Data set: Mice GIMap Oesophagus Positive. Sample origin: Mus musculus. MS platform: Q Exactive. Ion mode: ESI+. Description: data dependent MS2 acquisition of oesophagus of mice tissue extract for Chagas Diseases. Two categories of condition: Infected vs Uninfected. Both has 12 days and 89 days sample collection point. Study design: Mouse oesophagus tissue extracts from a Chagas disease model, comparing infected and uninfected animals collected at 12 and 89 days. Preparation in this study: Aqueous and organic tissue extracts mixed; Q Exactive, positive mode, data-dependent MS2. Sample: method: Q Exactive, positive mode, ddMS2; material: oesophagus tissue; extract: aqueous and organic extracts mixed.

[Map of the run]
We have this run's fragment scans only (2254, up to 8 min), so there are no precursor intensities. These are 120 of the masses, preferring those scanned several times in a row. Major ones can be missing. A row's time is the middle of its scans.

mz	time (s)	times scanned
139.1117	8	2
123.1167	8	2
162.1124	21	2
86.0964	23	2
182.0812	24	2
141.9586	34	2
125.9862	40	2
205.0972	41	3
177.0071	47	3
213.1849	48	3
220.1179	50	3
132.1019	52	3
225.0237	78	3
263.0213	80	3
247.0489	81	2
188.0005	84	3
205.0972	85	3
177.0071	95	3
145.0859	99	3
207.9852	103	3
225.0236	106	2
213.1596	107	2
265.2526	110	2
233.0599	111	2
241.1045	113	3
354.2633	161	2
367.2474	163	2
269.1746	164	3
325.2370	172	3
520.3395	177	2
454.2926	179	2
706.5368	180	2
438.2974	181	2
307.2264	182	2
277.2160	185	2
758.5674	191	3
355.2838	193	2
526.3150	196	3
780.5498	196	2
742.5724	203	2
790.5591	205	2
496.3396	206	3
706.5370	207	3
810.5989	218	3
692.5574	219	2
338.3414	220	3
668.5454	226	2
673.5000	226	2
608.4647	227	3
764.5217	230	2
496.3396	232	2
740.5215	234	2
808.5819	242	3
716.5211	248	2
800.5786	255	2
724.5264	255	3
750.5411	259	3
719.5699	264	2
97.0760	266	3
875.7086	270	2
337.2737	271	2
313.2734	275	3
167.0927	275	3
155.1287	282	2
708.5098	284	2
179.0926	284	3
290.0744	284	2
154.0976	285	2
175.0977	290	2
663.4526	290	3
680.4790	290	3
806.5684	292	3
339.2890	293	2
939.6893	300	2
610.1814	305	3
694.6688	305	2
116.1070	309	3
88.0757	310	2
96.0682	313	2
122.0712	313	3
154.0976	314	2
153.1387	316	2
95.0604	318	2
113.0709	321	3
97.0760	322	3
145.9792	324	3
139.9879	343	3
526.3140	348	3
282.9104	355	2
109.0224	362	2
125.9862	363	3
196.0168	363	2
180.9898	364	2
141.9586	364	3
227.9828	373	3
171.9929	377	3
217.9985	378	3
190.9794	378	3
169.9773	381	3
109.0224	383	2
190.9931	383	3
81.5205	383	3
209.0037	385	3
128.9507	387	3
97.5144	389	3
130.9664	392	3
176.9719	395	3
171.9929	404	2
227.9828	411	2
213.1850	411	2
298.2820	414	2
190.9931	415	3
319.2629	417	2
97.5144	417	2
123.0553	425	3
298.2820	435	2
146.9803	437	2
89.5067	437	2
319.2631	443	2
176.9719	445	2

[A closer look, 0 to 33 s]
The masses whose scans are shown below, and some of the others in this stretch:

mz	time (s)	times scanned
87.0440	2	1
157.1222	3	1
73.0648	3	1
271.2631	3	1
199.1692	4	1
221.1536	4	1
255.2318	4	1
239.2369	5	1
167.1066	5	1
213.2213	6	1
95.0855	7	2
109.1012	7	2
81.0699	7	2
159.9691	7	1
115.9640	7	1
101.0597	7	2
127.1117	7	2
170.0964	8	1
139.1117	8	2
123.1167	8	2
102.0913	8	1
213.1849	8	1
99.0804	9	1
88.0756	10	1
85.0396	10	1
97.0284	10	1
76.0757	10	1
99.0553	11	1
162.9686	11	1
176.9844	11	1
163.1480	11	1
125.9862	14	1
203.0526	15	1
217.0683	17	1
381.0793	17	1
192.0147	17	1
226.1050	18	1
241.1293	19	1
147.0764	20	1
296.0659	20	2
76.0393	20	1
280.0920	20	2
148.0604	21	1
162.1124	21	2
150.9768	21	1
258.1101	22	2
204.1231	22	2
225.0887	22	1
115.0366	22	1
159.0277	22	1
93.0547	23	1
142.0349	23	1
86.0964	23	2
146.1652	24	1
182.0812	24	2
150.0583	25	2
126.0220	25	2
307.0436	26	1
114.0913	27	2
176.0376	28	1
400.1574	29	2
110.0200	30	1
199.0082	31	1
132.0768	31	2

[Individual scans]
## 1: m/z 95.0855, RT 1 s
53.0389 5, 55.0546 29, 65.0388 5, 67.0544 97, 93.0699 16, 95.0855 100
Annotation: Composition C7H11+; not identified further. Possibly formed in the source.
Assigned peaks:
- 95.0855: C7H11+ precursor
- 67.0544: C5H7+ loss of C2H4
- 65.0388: C5H5+ loss of C2H6
- 55.0546: C4H7+ loss of C3H4
- 53.0389: C4H5+ loss of C3H6

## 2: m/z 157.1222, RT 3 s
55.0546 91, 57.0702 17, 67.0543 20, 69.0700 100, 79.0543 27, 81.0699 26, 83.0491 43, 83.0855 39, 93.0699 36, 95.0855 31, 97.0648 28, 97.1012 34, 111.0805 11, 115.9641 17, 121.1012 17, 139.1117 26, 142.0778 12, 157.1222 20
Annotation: Likely formula C9H16O2 ([M+H]+, ion C9H17O2+). Class: Lactones.
Assigned peaks:
- 157.1222: C9H17O2+ precursor
- 139.1117: C9H15O+ loss of H2O
- 121.1012: C9H13+ loss of 2 H2O
- 111.0805: C7H11O+ loss of C2H6O
- 97.1012: C7H13+ loss of C2H4O2
- 97.0648: C6H9O+ loss of C3H8O
- 95.0855: C7H11+ loss of C2H6O2
- 93.0699: C7H9+
- 83.0855: C6H11+ loss of C3H6O2
- 83.0491: C5H7O+ loss of C4H10O
- 81.0699: C6H9+ loss of C3H8O2
- 79.0543: C6H7+
- 69.0700: C5H9+ loss of C4H8O2
- 67.0543: C5H7+ loss of C4H10O2
- 57.0702: C4H9+
- 55.0546: C4H7+
Ranked candidates for C9H16O2 [M+H]+:
- Hept-trans-2-en-1-yl acetate, CCCCC=CCOC(C)=O, p=0.07
- hex-2-en-1-yl propanoate, CCCC=CCOC(=O)CC, p=0.06
- Delta-nonalactone, CCCCC1CCCC(=O)O1, p=0.04
- Allyl hexanoate, C=CCOC(=O)CCCCC, p=0.03
- not listed, p=0.80

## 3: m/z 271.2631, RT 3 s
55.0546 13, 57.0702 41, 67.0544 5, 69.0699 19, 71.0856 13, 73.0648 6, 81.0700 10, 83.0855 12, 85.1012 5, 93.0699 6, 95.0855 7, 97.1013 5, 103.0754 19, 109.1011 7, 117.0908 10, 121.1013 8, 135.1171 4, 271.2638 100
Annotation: Likely formula C17H34O2 ([M+H]+, ion C17H35O2+). Class: Fatty Acyls.
Assigned peaks:
- 271.2638: C17H35O2+ precursor
- 135.1171: C10H15+
- 121.1013: C9H13+
- 117.0908: C6H13O2+
- 109.1011: C8H13+
- 103.0754: C5H11O2+
- 97.1013: C7H13+
- 95.0855: C7H11+
- 93.0699: C7H9+
- 85.1012: C6H13+
- 83.0855: C6H11+
- 81.0700: C6H9+
- 73.0648: C4H9O+
- 71.0856: C5H11+
- 69.0699: C5H9+
- 67.0544: C5H7+
- 57.0702: C4H9+
- 55.0546: C4H7+
Ranked candidates for C17H34O2 [M+H]+:
- Methyl hexadecanoate, CCCCCCCCCCCCCCCC(=O)OC, p=0.19
- not listed, p=0.81

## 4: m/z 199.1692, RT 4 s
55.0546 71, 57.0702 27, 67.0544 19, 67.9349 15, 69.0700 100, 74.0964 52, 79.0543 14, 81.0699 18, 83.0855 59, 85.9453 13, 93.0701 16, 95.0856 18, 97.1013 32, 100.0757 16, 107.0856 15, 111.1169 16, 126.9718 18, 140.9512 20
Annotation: Composition C12H23O2+; not identified further.
Assigned peaks:
- 111.1169: C8H15+ loss of C4H8O2
- 107.0856: C8H11+
- 97.1013: C7H13+
- 95.0856: C7H11+
- 93.0701: C7H9+
- 83.0855: C6H11+
- 81.0699: C6H9+
- 79.0543: C6H7+
- 69.0700: C5H9+
- 67.0544: C5H7+
- 57.0702: C4H9+
- 55.0546: C4H7+

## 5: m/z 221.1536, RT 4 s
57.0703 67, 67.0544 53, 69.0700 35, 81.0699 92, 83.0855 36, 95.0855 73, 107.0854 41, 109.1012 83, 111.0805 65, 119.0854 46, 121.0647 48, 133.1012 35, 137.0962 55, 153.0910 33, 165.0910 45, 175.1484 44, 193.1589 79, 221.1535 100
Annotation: Composition C14H21O2+; not identified further.
Assigned peaks:
- 221.1535: C14H21O2+ precursor
- 193.1589: C13H21O+ loss of CO
- 175.1484: C13H19+ loss of CH2O2
- 165.0910: C10H13O2+ loss of C4H8
- 153.0910: C9H13O2+ loss of C5H8
- 137.0962: C9H13O+ loss of C5H8O
- 133.1012: C10H13+ loss of C4H8O2
- 121.0647: C8H9O+
- 119.0854: C9H11+
- 111.0805: C7H11O+
- 109.1012: C8H13+
- 107.0854: C8H11+
- 95.0855: C7H11+
- 83.0855: C6H11+
- 81.0699: C6H9+
- 69.0700: C5H9+
- 67.0544: C5H7+
- 57.0703: C4H9+

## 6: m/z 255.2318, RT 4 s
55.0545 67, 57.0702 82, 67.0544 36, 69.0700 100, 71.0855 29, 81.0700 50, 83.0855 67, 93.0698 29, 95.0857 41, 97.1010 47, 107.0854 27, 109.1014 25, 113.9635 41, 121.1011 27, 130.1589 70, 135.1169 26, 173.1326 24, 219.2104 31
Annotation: Composition C16H31O2+; not identified further. Class: Fatty Acyls.
Assigned peaks:
- 219.2104: C16H27+ loss of 2 H2O
- 135.1169: C10H15+
- 121.1011: C9H13+
- 109.1014: C8H13+
- 107.0854: C8H11+
- 97.1010: C7H13+
- 95.0857: C7H11+
- 93.0698: C7H9+
- 83.0855: C6H11+
- 81.0700: C6H9+
- 71.0855: C5H11+
- 69.0700: C5H9+
- 67.0544: C5H7+
- 57.0702: C4H9+
- 55.0545: C4H7+

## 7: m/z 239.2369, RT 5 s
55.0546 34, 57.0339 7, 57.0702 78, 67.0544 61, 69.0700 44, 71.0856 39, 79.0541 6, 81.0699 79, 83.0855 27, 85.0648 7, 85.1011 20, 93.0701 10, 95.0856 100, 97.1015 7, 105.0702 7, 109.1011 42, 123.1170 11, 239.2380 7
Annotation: Composition C16H31O+; not identified further. Class: Fatty Acyls.
Assigned peaks:
- 239.2380: C16H31O+ precursor
- 123.1170: C9H15+
- 109.1011: C8H13+
- 97.1015: C7H13+
- 95.0856: C7H11+
- 93.0701: C7H9+
- 85.1011: C6H13+
- 85.0648: C5H9O+
- 83.0855: C6H11+
- 81.0699: C6H9+
- 79.0541: C6H7+
- 71.0856: C5H11+
- 69.0700: C5H9+
- 67.0544: C5H7+
- 57.0702: C4H9+
- 57.0339: C3H5O+
- 55.0546: C4H7+

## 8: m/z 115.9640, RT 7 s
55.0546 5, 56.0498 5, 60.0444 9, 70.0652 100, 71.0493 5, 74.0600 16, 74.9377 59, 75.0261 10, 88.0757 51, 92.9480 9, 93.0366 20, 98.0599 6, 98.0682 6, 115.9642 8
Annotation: Unassigned.

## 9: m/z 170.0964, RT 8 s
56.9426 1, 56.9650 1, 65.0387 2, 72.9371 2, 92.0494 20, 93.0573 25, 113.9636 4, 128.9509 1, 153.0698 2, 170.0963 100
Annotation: Composition C12H12N+; not identified further. Class: Benzene and substituted derivatives.
Assigned peaks:
- 170.0963: C12H12N+ precursor
- 153.0698: C12H9+ loss of NH3
- 93.0573: C6H7N+•
- 92.0494: C6H6N+ loss of C6H6
- 65.0387: C5H5+

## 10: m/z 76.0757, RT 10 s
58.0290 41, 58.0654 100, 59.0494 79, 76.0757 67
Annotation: Tentatively Alaninol, CC(N)CO (C3H9NO, [M+H]+). Class: Organonitrogen compounds.
Assigned peaks:
- 76.0757: C3H10NO+ precursor
- 59.0494: C3H7O+ loss of NH3
- 58.0654: C3H8N+ loss of H2O
Ranked candidates for C3H9NO [M+H]+:
- Alaninol, CC(N)CO, p=0.57
- 3-Amino-1-propanol, NCCCO, p=0.06
- 1-Amino-2-propanol, CC(O)CN, p=0.04
- not listed, p=0.33

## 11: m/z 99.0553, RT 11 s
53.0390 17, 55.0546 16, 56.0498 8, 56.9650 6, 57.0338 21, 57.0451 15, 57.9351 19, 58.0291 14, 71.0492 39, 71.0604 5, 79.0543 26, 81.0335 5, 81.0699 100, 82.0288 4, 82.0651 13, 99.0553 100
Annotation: Tentative composition C4H7N2O+. This spectrum alone may not be enough to confirm it.

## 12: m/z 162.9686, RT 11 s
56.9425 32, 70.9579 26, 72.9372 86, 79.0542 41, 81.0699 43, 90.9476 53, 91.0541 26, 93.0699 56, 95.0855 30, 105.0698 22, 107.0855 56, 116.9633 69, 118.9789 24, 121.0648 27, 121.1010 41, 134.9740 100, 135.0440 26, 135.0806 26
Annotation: Neutral losses: CO to 134.9740, CO2 to 118.9789, CH2O2 to 116.9633.

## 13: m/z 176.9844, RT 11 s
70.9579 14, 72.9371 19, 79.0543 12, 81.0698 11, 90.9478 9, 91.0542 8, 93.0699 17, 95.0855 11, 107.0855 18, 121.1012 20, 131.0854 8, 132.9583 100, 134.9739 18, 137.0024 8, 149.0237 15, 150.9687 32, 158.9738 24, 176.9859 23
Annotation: Reads as iron adduct ion (FeC4H9O4+).

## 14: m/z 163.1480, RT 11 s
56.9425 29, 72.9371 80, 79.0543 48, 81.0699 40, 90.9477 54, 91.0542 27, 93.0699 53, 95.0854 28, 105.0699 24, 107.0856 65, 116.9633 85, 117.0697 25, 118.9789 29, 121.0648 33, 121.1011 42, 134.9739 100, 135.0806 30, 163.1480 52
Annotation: Tentative composition C12H19+. Much of the strong signal is not assigned to this ion.

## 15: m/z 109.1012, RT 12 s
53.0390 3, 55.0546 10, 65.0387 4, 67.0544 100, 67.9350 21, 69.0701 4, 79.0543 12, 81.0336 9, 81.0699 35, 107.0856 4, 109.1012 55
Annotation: Composition C8H13+; not identified further.
Assigned peaks:
- 109.1012: C8H13+ precursor
- 81.0699: C6H9+ loss of C2H4
- 79.0543: C6H7+ loss of C2H6
- 69.0701: C5H9+ loss of C3H4
- 67.0544: C5H7+ loss of C3H6
- 55.0546: C4H7+ loss of C4H6

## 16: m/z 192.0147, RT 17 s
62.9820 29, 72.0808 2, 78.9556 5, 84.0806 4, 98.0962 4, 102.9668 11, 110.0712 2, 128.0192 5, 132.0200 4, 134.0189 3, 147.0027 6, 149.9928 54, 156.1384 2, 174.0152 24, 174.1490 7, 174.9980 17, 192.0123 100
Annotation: Unassigned.

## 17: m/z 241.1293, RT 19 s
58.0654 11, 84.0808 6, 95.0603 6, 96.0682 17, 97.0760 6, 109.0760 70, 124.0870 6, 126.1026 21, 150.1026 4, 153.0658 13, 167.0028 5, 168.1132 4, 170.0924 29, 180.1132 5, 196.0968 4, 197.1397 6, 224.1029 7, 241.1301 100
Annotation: Putatively Anserine (C10H16N4O3, [M+H]+): Cn1cncc1CC(NC(=O)CCN)C(=O)O. Class: Organic acids and derivatives > Peptidomimetics.
Assigned peaks:
- 241.1301: C10H17N4O3+ precursor
- 224.1029: C10H14N3O3+ loss of NH3
- 197.1397: C9H17N4O+ loss of CO2
- 180.1132: C9H14N3O+ loss of CH3NO2
- 170.0924: C7H12N3O2+ loss of C3H5NO
- 168.1132: C8H14N3O+ loss of C2H3NO2
- 153.0658: C7H9N2O2+ loss of C3H8N2O
- 150.1026: C8H12N3+ loss of C2H5NO3
- 126.1026: C6H12N3+
- 124.0870: C6H10N3+
- 109.0760: C6H9N2+
- 97.0760: C5H9N2+
- 95.0603: C5H7N2+
- 58.0654: C3H8N+

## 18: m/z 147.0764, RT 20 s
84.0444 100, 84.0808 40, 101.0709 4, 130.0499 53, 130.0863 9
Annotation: Putatively Glutamine (C5H10N2O3, [M+H]+): N=C(O)CCC(N)C(=O)O. (Organic acids and derivatives / Carboxylic acids and derivatives).
Assigned peaks:
- 130.0499: C5H8NO3+ loss of NH3
- 101.0709: C4H9N2O+ loss of CH2O2
- 84.0444: C4H6NO+ loss of CH5NO2

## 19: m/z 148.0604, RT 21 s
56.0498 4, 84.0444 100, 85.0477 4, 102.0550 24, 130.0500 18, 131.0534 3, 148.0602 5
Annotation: C5H9NO4, seen as [M+H]+. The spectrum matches glutamic acid, NC(CCC(=O)O)C(=O)O (MSI level 2). Belongs to Organic acids and derivatives > Carboxylic acids and derivatives.
Assigned peaks:
- 148.0602: C5H10NO4+ precursor
- 130.0500: C5H8NO3+ loss of H2O
- 102.0550: C4H8NO2+ loss of CH2O2
- 84.0444: C4H6NO+ loss of CH2O2 + H2O
- 56.0498: C3H6N+ loss of C2H4O4

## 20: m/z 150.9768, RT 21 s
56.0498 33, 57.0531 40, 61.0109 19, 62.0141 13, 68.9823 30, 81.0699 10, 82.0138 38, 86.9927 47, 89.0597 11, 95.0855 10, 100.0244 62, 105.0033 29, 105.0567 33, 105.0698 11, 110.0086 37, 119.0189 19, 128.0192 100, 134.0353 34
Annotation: Unassigned.

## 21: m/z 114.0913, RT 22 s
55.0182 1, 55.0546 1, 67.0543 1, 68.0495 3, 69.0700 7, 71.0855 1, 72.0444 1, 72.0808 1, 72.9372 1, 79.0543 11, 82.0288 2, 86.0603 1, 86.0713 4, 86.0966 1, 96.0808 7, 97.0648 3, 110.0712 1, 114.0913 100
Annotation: Composition C6H12NO+; not identified further.
Assigned peaks:
- 114.0913: C6H12NO+ precursor
- 97.0648: C6H9O+ loss of NH3
- 96.0808: C6H10N+ loss of H2O
- 86.0966: C5H12N+ loss of CO
- 86.0603: C4H8NO+ loss of C2H4
- 79.0543: C6H7+ loss of H2O + NH3
- 72.0808: C4H10N+ loss of C2H2O
- 72.0444: C3H6NO+ loss of C3H6
- 71.0855: C5H11+ loss of HNCO
- 69.0700: C5H9+ loss of CH3NO
- 68.0495: C4H6N+ loss of C2H6O
- 67.0543: C5H7+ loss of CH5NO
- 55.0546: C4H7+ loss of C2H5NO
- 55.0182: C3H3O+ loss of C3H9N

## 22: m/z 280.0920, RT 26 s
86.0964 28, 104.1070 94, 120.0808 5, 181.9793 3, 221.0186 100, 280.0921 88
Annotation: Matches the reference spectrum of Glycero-3-phosphocholine. Formula C8H20NO6P, ion [M+Na]+, structure O(CC(O)CO)P(=O)([O-])OCC[N+](C)(C)C. Compound class: Lipids and lipid-like molecules > Glycerophospholipids.
Assigned peaks:
- 280.0921: C8H20NNaO6P+ precursor
- 221.0186: C5H11NaO6P+ loss of C3H9N
- 104.1070: C5H14NO+ choline
- 86.0964: C5H12N+

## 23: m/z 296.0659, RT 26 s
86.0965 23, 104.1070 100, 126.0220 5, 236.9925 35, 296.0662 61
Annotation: Elutes with scan 22, and together they fit one molecule, C8H20NO6P, as [M+Na]+ there and [M+K]+ here. C8H20NO6P, seen as [M+K]+; assigned to Glycero-3-phosphocholine, C[N+](C)(C)CCOP(=O)([O-])OCC(O)CO. Class: Glycerophospholipids.
Assigned peaks:
- 296.0662: C8H20KNO6P+ precursor
- 236.9925: C5H11KO6P+ loss of C3H9N
- 104.1070: C5H14NO+ choline
- 86.0965: C5H12N+
Ranked candidates for C8H20NO6P [M+K]+:
- Glycero-3-phosphocholine, C[N+](C)(C)CCOP(=O)([O-])OCC(O)CO, p=0.94
- not listed, p=0.06

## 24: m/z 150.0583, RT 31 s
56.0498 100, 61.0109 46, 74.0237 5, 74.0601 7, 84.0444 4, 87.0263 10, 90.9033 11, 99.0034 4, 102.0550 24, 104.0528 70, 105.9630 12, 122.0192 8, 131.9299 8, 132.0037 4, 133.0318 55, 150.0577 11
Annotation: Level 2: Methionine | C5H11NO2S | [M+H]+ | CSCCC(N)C(=O)O. (Carboxylic acids and derivatives).
Assigned peaks:
- 150.0577: C5H12NO2S+ precursor
- 133.0318: C5H9O2S+ loss of NH3
- 104.0528: C4H10NS+ loss of CH2O2
- 102.0550: C4H8NO2+ loss of CH4S
- 87.0263: C4H7S+ loss of CH5NO2
- 84.0444: C4H6NO+
- 74.0601: C3H8NO+ loss of C2H4OS
- 74.0237: C2H4NO2+ loss of C3H8S
- 61.0109: C2H5S+ loss of C3H7NO2
- 56.0498: C3H6N+ loss of C2H6O2S

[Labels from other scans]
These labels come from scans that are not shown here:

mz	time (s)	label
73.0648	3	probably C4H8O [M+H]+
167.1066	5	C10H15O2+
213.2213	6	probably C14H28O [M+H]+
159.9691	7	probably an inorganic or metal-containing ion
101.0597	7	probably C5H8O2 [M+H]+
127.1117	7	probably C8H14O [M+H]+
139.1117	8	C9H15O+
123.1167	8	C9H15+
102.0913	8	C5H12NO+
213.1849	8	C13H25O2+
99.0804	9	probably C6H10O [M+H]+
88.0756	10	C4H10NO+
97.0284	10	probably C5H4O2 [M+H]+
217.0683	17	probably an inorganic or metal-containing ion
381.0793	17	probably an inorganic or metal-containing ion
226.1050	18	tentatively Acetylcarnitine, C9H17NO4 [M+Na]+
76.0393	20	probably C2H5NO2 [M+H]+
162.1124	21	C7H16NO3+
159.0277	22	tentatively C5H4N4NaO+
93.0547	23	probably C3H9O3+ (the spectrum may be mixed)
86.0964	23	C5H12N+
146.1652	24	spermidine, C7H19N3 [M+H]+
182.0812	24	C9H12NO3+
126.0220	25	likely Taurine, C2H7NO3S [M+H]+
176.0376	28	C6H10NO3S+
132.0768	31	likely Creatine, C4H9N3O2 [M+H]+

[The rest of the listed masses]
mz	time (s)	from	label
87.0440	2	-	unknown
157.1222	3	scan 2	probably C9H16O2 [M+H]+
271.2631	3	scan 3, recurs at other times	probably C17H34O2 [M+H]+ (perhaps background, or a peak's tail)
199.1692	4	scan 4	C12H23O2+
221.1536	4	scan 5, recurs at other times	C14H21O2+ (perhaps background, or a peak's tail)
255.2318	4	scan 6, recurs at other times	C16H31O2+ (perhaps background, or a peak's tail)
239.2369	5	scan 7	C16H31O+
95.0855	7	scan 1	C7H11+
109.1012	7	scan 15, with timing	probably [M+H-H2O]+ of the molecule that gives 127.1117 (C8H14O)
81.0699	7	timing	probably [M+H-H2O]+ of the molecule that gives 99.0804 (C6H10O)
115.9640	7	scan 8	unknown
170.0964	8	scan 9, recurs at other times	C12H12N+ (perhaps background, or a peak's tail)
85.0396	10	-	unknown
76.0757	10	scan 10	tentatively Alaninol, C3H9NO [M+H]+
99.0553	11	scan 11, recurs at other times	tentatively C4H7N2O+ (perhaps background, or a peak's tail)
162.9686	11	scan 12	unknown
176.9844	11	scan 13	probably an iron adduct ion
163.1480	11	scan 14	tentatively C12H19+ (the spectrum may be mixed)
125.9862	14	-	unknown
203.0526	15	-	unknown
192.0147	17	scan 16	unknown
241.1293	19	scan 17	putatively Anserine, C10H16N4O3 [M+H]+
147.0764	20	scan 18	putatively Glutamine, C5H10N2O3 [M+H]+
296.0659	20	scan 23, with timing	probably [M+K]+ of the molecule that gives 280.0920 (putatively Glycero-3-phosphocholine)
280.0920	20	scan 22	putatively Glycero-3-phosphocholine, C8H20NO6P [M+Na]+
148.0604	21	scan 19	putatively glutamic acid, C5H9NO4 [M+H]+
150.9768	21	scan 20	unknown
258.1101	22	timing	probably [M+H]+ of the molecule that gives 280.0920 (putatively Glycero-3-phosphocholine)
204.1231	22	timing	probably [M+H]+ of the molecule that gives 226.1050 (tentatively Acetylcarnitine)
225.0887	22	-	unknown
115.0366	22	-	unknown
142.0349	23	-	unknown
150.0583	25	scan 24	putatively Methionine, C5H11NO2S [M+H]+
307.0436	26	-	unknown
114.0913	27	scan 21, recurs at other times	C6H12NO+ (perhaps background, or a peak's tail)
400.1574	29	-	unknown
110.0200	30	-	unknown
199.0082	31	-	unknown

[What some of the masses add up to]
- At 7 s, 2 masses probably come from one molecule, C8H14O: 127.1117 [M+H]+ and 109.1012 [M+H-H2O]+.
- At 9 s, 2 masses probably come from one molecule, C6H10O: 99.0804 [M+H]+ and 81.0699 [M+H-H2O]+.
- At 18 s, 2 masses probably come from one molecule, tentatively Acetylcarnitine (C9H17NO4): 226.1050 [M+Na]+ and 204.1231 [M+H]+.
- At 20 s, 3 masses probably come from one molecule, putatively Glycero-3-phosphocholine (C8H20NO6P): 280.0920 [M+Na]+, 258.1101 [M+H]+ and 296.0659 [M+K]+.